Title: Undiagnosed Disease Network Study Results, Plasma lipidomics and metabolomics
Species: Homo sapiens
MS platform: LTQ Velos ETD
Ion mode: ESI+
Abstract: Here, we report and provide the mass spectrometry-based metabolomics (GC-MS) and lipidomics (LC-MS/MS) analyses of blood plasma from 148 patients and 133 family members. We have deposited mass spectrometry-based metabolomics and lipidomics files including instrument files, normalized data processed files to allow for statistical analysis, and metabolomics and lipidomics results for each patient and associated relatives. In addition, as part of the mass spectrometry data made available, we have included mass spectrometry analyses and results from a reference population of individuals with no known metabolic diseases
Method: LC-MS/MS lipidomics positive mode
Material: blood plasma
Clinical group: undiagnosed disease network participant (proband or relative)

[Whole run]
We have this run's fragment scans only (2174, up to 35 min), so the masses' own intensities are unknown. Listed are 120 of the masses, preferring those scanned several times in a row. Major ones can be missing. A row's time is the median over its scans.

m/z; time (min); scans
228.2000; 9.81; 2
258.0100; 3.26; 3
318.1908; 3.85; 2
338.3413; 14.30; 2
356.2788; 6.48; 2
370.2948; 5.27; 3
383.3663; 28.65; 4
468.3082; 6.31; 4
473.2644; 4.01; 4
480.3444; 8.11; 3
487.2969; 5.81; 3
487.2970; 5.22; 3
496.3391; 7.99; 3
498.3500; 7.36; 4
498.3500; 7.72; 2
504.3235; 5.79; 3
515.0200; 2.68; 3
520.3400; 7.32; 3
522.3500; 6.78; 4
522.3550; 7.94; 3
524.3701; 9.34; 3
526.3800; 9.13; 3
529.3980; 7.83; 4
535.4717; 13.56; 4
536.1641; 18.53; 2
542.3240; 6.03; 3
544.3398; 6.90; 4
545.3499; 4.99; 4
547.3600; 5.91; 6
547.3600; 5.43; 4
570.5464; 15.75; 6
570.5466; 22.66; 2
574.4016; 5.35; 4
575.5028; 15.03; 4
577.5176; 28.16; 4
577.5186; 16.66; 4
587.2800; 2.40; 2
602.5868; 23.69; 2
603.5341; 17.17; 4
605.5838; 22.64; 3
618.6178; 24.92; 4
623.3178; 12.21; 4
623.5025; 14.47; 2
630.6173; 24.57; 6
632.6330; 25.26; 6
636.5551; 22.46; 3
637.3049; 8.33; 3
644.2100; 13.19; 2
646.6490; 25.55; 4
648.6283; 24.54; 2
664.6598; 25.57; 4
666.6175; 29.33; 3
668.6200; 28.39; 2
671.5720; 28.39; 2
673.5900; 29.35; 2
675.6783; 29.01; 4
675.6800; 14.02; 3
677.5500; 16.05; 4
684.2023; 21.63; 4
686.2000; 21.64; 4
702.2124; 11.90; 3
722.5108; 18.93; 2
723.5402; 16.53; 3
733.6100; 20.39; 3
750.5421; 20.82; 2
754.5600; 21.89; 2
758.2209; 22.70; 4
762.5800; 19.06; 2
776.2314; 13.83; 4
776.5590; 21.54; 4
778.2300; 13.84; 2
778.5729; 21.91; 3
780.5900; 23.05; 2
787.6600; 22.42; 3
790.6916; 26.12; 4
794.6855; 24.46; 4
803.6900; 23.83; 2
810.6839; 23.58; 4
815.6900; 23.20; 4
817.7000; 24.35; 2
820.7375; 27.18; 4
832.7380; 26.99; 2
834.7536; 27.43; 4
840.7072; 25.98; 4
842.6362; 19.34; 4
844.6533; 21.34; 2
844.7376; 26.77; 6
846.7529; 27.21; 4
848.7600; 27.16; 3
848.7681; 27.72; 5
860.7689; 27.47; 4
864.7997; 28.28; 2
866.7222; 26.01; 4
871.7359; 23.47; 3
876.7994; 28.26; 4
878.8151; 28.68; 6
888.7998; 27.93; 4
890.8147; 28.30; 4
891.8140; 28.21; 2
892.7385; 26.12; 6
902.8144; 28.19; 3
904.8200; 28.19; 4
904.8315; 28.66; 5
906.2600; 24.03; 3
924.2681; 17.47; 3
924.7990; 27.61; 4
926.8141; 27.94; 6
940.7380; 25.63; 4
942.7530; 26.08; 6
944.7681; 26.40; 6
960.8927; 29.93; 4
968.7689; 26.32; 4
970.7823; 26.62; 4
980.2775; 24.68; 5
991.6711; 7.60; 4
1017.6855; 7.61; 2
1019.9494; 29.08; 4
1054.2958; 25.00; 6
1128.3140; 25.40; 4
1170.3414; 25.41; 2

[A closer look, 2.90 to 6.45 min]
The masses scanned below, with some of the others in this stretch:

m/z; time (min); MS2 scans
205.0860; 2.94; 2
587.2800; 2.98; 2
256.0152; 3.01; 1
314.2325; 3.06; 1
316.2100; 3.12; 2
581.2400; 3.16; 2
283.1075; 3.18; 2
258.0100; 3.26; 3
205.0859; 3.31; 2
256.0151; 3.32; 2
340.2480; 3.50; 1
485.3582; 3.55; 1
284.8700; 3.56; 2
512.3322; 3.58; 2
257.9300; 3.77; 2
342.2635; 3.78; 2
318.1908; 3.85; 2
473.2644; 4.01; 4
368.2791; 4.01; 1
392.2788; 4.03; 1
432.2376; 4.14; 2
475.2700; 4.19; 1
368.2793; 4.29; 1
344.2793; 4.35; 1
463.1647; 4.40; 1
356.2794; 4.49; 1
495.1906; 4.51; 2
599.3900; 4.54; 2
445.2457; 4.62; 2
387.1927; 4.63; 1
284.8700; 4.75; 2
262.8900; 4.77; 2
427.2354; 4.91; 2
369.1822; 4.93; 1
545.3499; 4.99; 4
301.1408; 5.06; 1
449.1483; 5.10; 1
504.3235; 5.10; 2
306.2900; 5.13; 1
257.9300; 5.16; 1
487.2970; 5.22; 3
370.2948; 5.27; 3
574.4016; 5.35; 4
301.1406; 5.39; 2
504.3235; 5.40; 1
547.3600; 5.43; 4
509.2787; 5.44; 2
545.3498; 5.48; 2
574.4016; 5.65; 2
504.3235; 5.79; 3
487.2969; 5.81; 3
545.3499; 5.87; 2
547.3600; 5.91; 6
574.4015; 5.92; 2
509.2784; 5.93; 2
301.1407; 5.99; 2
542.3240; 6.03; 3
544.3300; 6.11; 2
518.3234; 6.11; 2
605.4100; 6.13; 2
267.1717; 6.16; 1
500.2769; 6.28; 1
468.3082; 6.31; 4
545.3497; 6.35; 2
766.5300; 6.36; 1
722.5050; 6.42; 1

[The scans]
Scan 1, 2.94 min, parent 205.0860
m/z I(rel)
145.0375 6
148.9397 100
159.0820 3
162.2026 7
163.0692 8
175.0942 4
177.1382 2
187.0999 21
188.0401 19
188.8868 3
Ion formula probably C12H13O3+. A better scan would help confirm this. Much of the strong signal is not assigned to this ion.

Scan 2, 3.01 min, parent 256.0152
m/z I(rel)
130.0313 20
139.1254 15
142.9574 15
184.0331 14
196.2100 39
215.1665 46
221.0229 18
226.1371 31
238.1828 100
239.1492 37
Ion formula probably C9H8Cl2N5+. A better scan would help confirm this. Much of the strong signal is not assigned to this ion.

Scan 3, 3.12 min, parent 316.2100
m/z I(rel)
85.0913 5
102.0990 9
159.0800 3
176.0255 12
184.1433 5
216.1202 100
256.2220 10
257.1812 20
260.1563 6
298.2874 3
Ion formula probably C16H30NO5+. A better scan would help confirm this. Much of the strong signal is not assigned to this ion.

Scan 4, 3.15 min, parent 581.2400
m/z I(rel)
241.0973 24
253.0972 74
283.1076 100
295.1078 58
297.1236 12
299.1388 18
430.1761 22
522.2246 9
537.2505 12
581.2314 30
Ion C33H33N4O6+, likely [M+H]+ of C33H32N4O6; structure open.
Ranked candidates for C33H32N4O6 [M+H]+:
- C#CC1=C(C)C(=O)NC1=Cc1[nH]c(C=C2N=C(C=C3NC(=O)C(C=C)=C3C)C(C)=C2CCC(=O)O)c(CCC(=O)O)c1C (in silico) 0.07
- C=CC1=C(C)C(=Cc2[nH]c(C=C3NC(=O)C(C=CC(=O)O)=C3C)c(C)c2C=C)N=C1C=C1NC(=O)C(CCC(=O)O)=C1C (in silico) 0.03
- not listed 0.90
Peaks:
- m/z 241.0973 C14H13N2O2+
- m/z 253.0972 C15H13N2O2+
- m/z 283.1076 C16H15N2O3+
- m/z 295.1078 C17H15N2O3+
- m/z 297.1236 C17H17N2O3+
- m/z 299.1388 C17H19N2O3+
- m/z 430.1761 C25H24N3O4+
- m/z 537.2505 C32H33N4O4+ loss of CO2

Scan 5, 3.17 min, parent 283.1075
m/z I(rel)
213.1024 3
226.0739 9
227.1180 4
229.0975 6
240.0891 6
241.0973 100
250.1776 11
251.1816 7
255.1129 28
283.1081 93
Ion formula probably C16H15N2O3+. A better scan would help confirm this.
Peaks:
- m/z 227.1180 C14H15N2O+ loss of C2O2
- m/z 229.0975 C13H13N2O2+ loss of C3H2O
- m/z 241.0973 C14H13N2O2+ loss of C2H2O
- m/z 255.1129 C15H15N2O2+ loss of CO
- m/z 283.1081 C16H15N2O3+ (precursor)

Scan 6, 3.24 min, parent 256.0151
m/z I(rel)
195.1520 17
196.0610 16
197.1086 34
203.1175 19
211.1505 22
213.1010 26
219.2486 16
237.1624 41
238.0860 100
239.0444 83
Ion formula probably C9H8Cl2N5+. Much of the strong signal is not assigned to this ion.

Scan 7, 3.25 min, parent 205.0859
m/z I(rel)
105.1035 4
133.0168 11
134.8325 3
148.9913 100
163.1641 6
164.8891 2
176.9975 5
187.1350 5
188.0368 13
Ion formula probably C12H13O3+. A better scan would help confirm this. Much of the strong signal is not assigned to this ion.

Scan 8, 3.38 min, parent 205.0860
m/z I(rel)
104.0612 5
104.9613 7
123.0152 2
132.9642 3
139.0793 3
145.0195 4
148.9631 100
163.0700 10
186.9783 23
Ion formula probably C12H13O3+. A better scan would help confirm this. Much of the strong signal is not assigned to this ion.

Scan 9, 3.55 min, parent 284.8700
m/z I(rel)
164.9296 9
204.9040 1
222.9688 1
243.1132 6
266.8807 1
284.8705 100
Reads as inorganic or metal-containing ion.

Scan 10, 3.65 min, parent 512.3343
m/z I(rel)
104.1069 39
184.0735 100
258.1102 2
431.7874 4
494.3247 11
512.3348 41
A weak lead: LPC 16:0;O, C24H50NO8P, [M+H]+.
Peaks:
- m/z 104.1069 C5H14NO+
- m/z 184.0735 C5H15NO4P+
- m/z 494.3247 C24H49NO7P+ loss of H2O
- m/z 512.3348 C24H51NO8P+ (precursor)

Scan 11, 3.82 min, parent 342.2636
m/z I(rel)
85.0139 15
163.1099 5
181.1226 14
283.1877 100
Ion formula probably C19H36NO4+. A better scan would help confirm this.

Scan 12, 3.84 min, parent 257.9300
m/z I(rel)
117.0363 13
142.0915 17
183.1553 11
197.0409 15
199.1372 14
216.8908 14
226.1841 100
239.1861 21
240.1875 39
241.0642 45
Not annotated.

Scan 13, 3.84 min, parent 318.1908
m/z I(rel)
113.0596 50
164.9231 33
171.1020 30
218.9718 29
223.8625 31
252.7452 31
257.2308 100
Composition C15H28NO6+; not identified further. A better scan would help confirm this.

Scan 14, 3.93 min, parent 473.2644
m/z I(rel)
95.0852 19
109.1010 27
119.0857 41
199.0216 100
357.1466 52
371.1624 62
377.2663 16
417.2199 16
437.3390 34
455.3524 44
Fragments with one fitting formula: 119.0857 C9H11+, 109.1010 C8H13+, 95.0852 C7H11+.

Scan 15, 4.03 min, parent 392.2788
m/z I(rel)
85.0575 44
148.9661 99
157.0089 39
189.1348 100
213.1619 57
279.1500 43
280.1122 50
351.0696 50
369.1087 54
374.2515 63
Ion formula probably C23H38NO4+. Much of the strong signal is not assigned to this ion.

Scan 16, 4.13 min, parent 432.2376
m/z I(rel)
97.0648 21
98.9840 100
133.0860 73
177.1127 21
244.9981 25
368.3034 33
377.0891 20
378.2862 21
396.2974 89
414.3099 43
Fragments with one fitting formula: 133.0860 C6H13O3+, 97.0648 C6H9O+. Possible markers: 133.0860 (polyethylene glycol unit).

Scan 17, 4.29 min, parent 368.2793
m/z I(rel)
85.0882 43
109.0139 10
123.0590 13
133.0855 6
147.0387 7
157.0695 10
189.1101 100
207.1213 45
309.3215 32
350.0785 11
Ion formula probably C21H38NO4+. Much of the strong signal is not assigned to this ion.

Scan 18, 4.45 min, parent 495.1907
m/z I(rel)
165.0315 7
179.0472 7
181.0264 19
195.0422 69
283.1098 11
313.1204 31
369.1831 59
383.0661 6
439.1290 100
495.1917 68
Mass differences fit C4H8 to 439.1290. Candidate ion formulas, none certain: C21H37O9P2+, score 0.78. The first would be C21H36O9P2 as [M+H]+. Assuming C21H37O9P2+: fragment formulas: 439.1290 C17H29O9P2+, 383.0661 C13H21O9P2+, 369.1831 C19H30O5P+, 313.1204 C15H22O5P+, 283.1098 C14H20O4P+, 195.0422 C6H12O5P+, 181.0264 C5H10O5P+, 179.0472 C6H12O4P+, 165.0315 C5H10O4P+.

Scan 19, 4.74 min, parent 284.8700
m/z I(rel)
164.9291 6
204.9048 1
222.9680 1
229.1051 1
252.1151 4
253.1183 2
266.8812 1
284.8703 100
Reads as inorganic or metal-containing ion. A better scan would help confirm this.

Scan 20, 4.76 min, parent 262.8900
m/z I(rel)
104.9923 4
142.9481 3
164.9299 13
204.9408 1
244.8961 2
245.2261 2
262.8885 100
Reads as inorganic or metal-containing ion.

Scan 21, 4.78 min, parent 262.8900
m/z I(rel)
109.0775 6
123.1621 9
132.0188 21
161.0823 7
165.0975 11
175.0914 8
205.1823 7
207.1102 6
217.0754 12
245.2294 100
Reads as inorganic or metal-containing ion. A better scan would help confirm this.

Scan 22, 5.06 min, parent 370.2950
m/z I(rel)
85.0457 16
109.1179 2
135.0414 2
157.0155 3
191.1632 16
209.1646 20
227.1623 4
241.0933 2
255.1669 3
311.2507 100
Ion formula probably C21H40NO4+. A better scan would help confirm this. Much of the strong signal is not assigned to this ion.

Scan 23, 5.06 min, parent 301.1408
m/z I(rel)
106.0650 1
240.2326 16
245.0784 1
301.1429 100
Ion formula probably C16H22NaO4+.

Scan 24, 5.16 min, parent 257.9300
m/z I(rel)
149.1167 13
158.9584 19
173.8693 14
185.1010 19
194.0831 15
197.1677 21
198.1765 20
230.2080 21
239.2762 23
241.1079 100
No confident match or formula.

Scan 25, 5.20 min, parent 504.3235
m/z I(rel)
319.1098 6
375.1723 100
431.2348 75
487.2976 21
Ion formula probably C29H47NO4P+.
Ranked candidates for C29H43O4P [M+NH4]+:
- CC(C)(C)c1cc2c(c(C(C)(C)C)c1)OP(=O)(O)Oc1c(cc(C(C)(C)C)cc1C(C)(C)C)C2 0.47
- not listed 0.53
Peaks:
- m/z 319.1098 C17H20O4P+
- m/z 375.1723 C21H28O4P+
- m/z 431.2348 C25H36O4P+ loss of C4H11N
- m/z 487.2976 C29H44O4P+ loss of NH3

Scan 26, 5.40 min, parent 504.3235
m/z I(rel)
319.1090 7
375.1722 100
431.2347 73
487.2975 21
Ion formula probably C29H47NO4P+.
Ranked candidates for C29H43O4P [M+NH4]+:
- CC(C)(C)c1cc2c(c(C(C)(C)C)c1)OP(=O)(O)Oc1c(cc(C(C)(C)C)cc1C(C)(C)C)C2 0.47
- not listed 0.53
Peaks:
- m/z 319.1090 C17H20O4P+
- m/z 375.1722 C21H28O4P+
- m/z 431.2347 C25H36O4P+ loss of C4H11N
- m/z 487.2975 C29H44O4P+ loss of NH3

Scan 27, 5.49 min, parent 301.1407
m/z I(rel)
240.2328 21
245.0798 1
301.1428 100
Composition C16H22NaO4+; not identified further. Another ion of the same compound would help confirm this.

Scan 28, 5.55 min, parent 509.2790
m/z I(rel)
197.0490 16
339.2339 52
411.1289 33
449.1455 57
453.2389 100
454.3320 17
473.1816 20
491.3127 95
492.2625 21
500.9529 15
Ion formula probably C29H43NaO4P+. Another ion of the same compound would help confirm this. Much of the strong signal is not assigned to this ion.

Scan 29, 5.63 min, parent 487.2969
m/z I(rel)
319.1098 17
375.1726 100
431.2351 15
[M+H]+ of C29H43O4P; best candidate, uncertain: CC(C)(C)c1cc2c(c(C(C)(C)C)c1)OP(=O)(O)Oc1c(cc(C(C)(C)C)cc1C(C)(C)C)C2. Class: Organic phosphoric acids and derivatives.
Ranked candidates for C29H43O4P [M+H]+:
- CC(C)(C)c1cc2c(c(C(C)(C)C)c1)OP(=O)(O)Oc1c(cc(C(C)(C)C)cc1C(C)(C)C)C2 0.54
- CC(C)(C)c1ccc2c(C(C)(C)C)c1Cc1c(C(C)(C)C)ccc(c1C(C)(C)C)OP(=O)(O)O2 0.04
- COP1(=O)Oc2c(cc(C(C)(C)C)cc2C(C)(C)C)-c2cc(C(C)(C)C)cc(C(C)(C)C)c2O1 0.04
- CC(C)(C)c1cc2c(c(C(C)(C)C)c1)Cc1c(cc(C(C)(C)C)cc1C(C)(C)C)OP(=O)(O)O2 0.04
- not listed 0.34
Peaks:
- m/z 319.1098 C17H20O4P+
- m/z 375.1726 C21H28O4P+
- m/z 431.2351 C25H36O4P+ loss of C4H8

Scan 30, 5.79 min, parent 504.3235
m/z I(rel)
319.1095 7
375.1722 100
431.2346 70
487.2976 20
Comes out with scan 29, and the two masses fit one molecule, C29H43O4P, as [M+H]+ there and [M+NH4]+ here. That would make the ion C29H47NO4P+.
Ranked candidates for C29H43O4P [M+NH4]+:
- CC(C)(C)c1cc2c(c(C(C)(C)C)c1)OP(=O)(O)Oc1c(cc(C(C)(C)C)cc1C(C)(C)C)C2 0.47
- not listed 0.53
Peaks:
- m/z 319.1095 C17H20O4P+
- m/z 375.1722 C21H28O4P+
- m/z 431.2346 C25H36O4P+ loss of C4H11N
- m/z 487.2976 C29H44O4P+ loss of NH3

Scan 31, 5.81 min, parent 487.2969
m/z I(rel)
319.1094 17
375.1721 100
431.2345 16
[M+H]+ of C29H43O4P; best candidate, uncertain: CC(C)(C)c1cc2c(c(C(C)(C)C)c1)OP(=O)(O)Oc1c(cc(C(C)(C)C)cc1C(C)(C)C)C2.
Ranked candidates for C29H43O4P [M+H]+:
- CC(C)(C)c1cc2c(c(C(C)(C)C)c1)OP(=O)(O)Oc1c(cc(C(C)(C)C)cc1C(C)(C)C)C2 0.54
- CC(C)(C)c1ccc2c(C(C)(C)C)c1Cc1c(C(C)(C)C)ccc(c1C(C)(C)C)OP(=O)(O)O2 0.04
- COP1(=O)Oc2c(cc(C(C)(C)C)cc2C(C)(C)C)-c2cc(C(C)(C)C)cc(C(C)(C)C)c2O1 0.04
- CC(C)(C)c1cc2c(c(C(C)(C)C)c1)Cc1c(cc(C(C)(C)C)cc1C(C)(C)C)OP(=O)(O)O2 0.04
- not listed 0.34
Peaks:
- m/z 319.1094 C17H20O4P+
- m/z 375.1721 C21H28O4P+
- m/z 431.2345 C25H36O4P+ loss of C4H8

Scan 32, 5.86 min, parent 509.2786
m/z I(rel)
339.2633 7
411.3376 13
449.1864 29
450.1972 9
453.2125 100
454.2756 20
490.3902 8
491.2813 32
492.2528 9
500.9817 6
Composition C29H43NaO4P+; not identified further. Another ion of the same compound would help confirm this.

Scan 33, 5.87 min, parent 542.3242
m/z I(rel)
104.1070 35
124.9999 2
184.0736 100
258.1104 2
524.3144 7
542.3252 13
lysophosphatidylcholine; LPC 20:5; C28H48NO7P; [M+H]+.
Peaks:
- m/z 104.1070 C5H14NO+
- m/z 184.0736 C5H15NO4P+
- m/z 524.3144 C28H47NO6P+ loss of H2O
- m/z 542.3252 C28H49NO7P+ (precursor)

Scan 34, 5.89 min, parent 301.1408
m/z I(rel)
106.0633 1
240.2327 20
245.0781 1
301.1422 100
Ion C16H22NaO4+, likely [M+Na]+ of C16H22O4; structure open.

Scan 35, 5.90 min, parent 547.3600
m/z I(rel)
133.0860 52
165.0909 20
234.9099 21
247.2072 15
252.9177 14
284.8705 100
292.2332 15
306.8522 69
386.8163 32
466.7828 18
Fragments with one fitting formula: 133.0860 C6H13O3+. Possible markers: 133.0860 (polyethylene glycol unit).

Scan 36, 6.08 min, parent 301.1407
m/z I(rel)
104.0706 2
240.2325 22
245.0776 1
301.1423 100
Ion formula probably C16H22NaO4+.

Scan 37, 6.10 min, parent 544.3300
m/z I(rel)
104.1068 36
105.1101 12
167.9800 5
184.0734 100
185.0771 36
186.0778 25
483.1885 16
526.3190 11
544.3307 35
Probably LPC 20:5, C28H48NO7P, as [M+H]+. What was isolated is the M+2 isotope of that ion.

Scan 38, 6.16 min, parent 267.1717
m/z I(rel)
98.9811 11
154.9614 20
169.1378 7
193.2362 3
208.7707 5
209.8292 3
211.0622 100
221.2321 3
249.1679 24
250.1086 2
Composition C12H28O4P+; not identified further. A better scan would help confirm this. Much of the strong signal is not assigned to this ion.

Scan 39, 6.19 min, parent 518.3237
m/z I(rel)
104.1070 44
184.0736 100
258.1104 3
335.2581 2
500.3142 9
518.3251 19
LPC 18:3, C26H48NO7P, [M+H]+; lysophosphatidylcholine by its class-specific fragments.
Peaks:
- m/z 104.1070 C5H14NO+
- m/z 184.0736 C5H15NO4P+
- m/z 500.3142 C26H47NO6P+ loss of H2O
- m/z 518.3251 C26H49NO7P+ (precursor)

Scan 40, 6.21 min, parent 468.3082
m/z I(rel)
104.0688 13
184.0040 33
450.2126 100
Ion formula probably C22H47NO7P+. A better scan would help confirm this. Much of the strong signal is not assigned to this ion.

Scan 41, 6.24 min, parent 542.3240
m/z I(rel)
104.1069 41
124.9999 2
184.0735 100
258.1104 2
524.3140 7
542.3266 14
[M+H]+ of LPC 20:5, C28H48NO7P (rule-based lipid annotation). The chain is known only by its carbons and double bonds.
Peaks:
- m/z 104.1069 C5H14NO+
- m/z 184.0735 C5H15NO4P+
- m/z 524.3140 C28H47NO6P+ loss of H2O
- m/z 542.3266 C28H49NO7P+ (precursor)

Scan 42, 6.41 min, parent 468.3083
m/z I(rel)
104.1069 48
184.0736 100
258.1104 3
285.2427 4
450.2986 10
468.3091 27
LPC 14:0, C22H46NO7P, [M+H]+; lysophosphatidylcholine by its class-specific fragments. The spectrum gives chain length, not branching or attachment site.
Peaks:
- m/z 104.1069 C5H14NO+
- m/z 184.0736 C5H15NO4P+
- m/z 285.2427 C17H33O3+
- m/z 450.2986 C22H45NO6P+ loss of H2O
- m/z 468.3091 C22H47NO7P+ (precursor)

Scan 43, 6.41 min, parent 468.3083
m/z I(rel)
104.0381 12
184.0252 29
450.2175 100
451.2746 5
Ion formula probably C22H47NO7P+. A better scan would help confirm this. Much of the strong signal is not assigned to this ion.

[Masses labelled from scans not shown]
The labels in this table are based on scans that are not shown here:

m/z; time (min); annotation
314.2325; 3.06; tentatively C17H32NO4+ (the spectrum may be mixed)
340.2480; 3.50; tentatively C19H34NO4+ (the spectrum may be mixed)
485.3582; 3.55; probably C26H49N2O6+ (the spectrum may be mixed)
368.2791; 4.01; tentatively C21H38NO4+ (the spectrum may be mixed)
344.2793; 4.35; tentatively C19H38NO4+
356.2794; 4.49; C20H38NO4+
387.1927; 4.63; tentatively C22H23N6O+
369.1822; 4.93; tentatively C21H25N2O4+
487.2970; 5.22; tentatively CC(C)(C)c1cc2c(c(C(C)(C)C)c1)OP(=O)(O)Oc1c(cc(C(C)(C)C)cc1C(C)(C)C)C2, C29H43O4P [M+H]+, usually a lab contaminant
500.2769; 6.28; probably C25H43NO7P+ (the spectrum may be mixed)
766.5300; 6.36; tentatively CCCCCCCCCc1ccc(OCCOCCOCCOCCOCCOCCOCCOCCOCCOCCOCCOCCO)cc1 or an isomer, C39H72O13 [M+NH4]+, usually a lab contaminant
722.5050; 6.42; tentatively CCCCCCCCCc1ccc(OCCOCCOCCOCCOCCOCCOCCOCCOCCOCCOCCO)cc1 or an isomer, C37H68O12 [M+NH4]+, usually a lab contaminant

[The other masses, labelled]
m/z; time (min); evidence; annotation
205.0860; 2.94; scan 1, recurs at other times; tentatively C12H13O3+ (the spectrum may be mixed) (perhaps background, or a peak's tail)
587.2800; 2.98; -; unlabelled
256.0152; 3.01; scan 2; tentatively C9H8Cl2N5+ (the spectrum may be mixed)
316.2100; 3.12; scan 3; tentatively C16H30NO5+ (the spectrum may be mixed)
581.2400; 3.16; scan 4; probably C33H32N4O6 [M+H]+
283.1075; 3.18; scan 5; tentatively C16H15N2O3+
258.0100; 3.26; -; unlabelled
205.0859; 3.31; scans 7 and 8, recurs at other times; tentatively C12H13O3+ (the spectrum may be mixed) (perhaps background, or a peak's tail)
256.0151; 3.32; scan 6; tentatively C9H8Cl2N5+ (the spectrum may be mixed)
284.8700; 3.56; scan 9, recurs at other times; probably an inorganic or metal-containing ion (perhaps background, or a peak's tail)
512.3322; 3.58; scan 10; tentatively LPC 16:0;O, C24H50NO8P [M+H]+
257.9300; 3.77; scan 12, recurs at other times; unlabelled (perhaps background, or a peak's tail)
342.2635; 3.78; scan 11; tentatively C19H36NO4+
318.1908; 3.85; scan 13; probably C15H28NO6+
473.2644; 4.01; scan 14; unlabelled
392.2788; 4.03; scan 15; tentatively C23H38NO4+ (the spectrum may be mixed)
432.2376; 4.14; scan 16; unlabelled
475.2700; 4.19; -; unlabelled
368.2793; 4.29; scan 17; tentatively C21H38NO4+ (the spectrum may be mixed)
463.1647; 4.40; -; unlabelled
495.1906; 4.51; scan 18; unlabelled
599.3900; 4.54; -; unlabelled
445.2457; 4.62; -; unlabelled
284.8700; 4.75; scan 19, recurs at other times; probably an inorganic or metal-containing ion (perhaps background, or a peak's tail)
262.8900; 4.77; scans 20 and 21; probably an inorganic or metal-containing ion
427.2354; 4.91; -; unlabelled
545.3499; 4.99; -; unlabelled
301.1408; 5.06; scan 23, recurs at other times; tentatively C16H22NaO4+ (perhaps background, or a peak's tail)
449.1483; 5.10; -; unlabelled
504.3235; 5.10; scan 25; tentatively C29H47NO4P+
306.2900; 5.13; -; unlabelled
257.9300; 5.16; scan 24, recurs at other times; unlabelled (perhaps background, or a peak's tail)
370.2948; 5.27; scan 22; tentatively C21H40NO4+ (the spectrum may be mixed)
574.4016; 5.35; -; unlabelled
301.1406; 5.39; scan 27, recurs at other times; probably C16H22NaO4+ (perhaps background, or a peak's tail)
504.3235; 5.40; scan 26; tentatively C29H47NO4P+
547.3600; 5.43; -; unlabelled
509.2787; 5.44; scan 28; tentatively C29H43NaO4P+ (the spectrum may be mixed)
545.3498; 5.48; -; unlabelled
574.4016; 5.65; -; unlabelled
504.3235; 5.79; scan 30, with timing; probably [M+NH4]+ of the molecule that gives 487.2969 (C29H43O4P), usually a lab contaminant
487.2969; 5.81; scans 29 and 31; tentatively CC(C)(C)c1cc2c(c(C(C)(C)C)c1)OP(=O)(O)Oc1c(cc(C(C)(C)C)cc1C(C)(C)C)C2, C29H43O4P [M+H]+, usually a lab contaminant
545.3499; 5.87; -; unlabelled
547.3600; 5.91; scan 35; unlabelled
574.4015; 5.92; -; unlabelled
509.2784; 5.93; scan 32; probably C29H43NaO4P+
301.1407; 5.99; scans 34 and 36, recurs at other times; probably C16H22O4 [M+Na]+ (perhaps background, or a peak's tail)
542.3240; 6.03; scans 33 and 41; LPC 20:5, C28H48NO7P [M+H]+
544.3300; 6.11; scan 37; perhaps an isotope peak of C28H49NO7P+
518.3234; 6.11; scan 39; LPC 18:3, C26H48NO7P [M+H]+
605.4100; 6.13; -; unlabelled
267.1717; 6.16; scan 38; probably C12H28O4P+ (the spectrum may be mixed)
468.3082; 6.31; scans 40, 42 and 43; LPC 14:0, C22H46NO7P [M+H]+
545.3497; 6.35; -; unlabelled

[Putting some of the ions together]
- At 5.81 min, 2 masses probably come from one molecule, tentatively CC(C)(C)c1cc2c(c(C(C)(C)C)c1)OP(=O)(O)Oc1c(cc(C(C)(C)C)cc1C(C)(C)C)C2 (C29H43O4P), usually a lab contaminant: 487.2969 [M+H]+ and 504.3235 [M+NH4]+.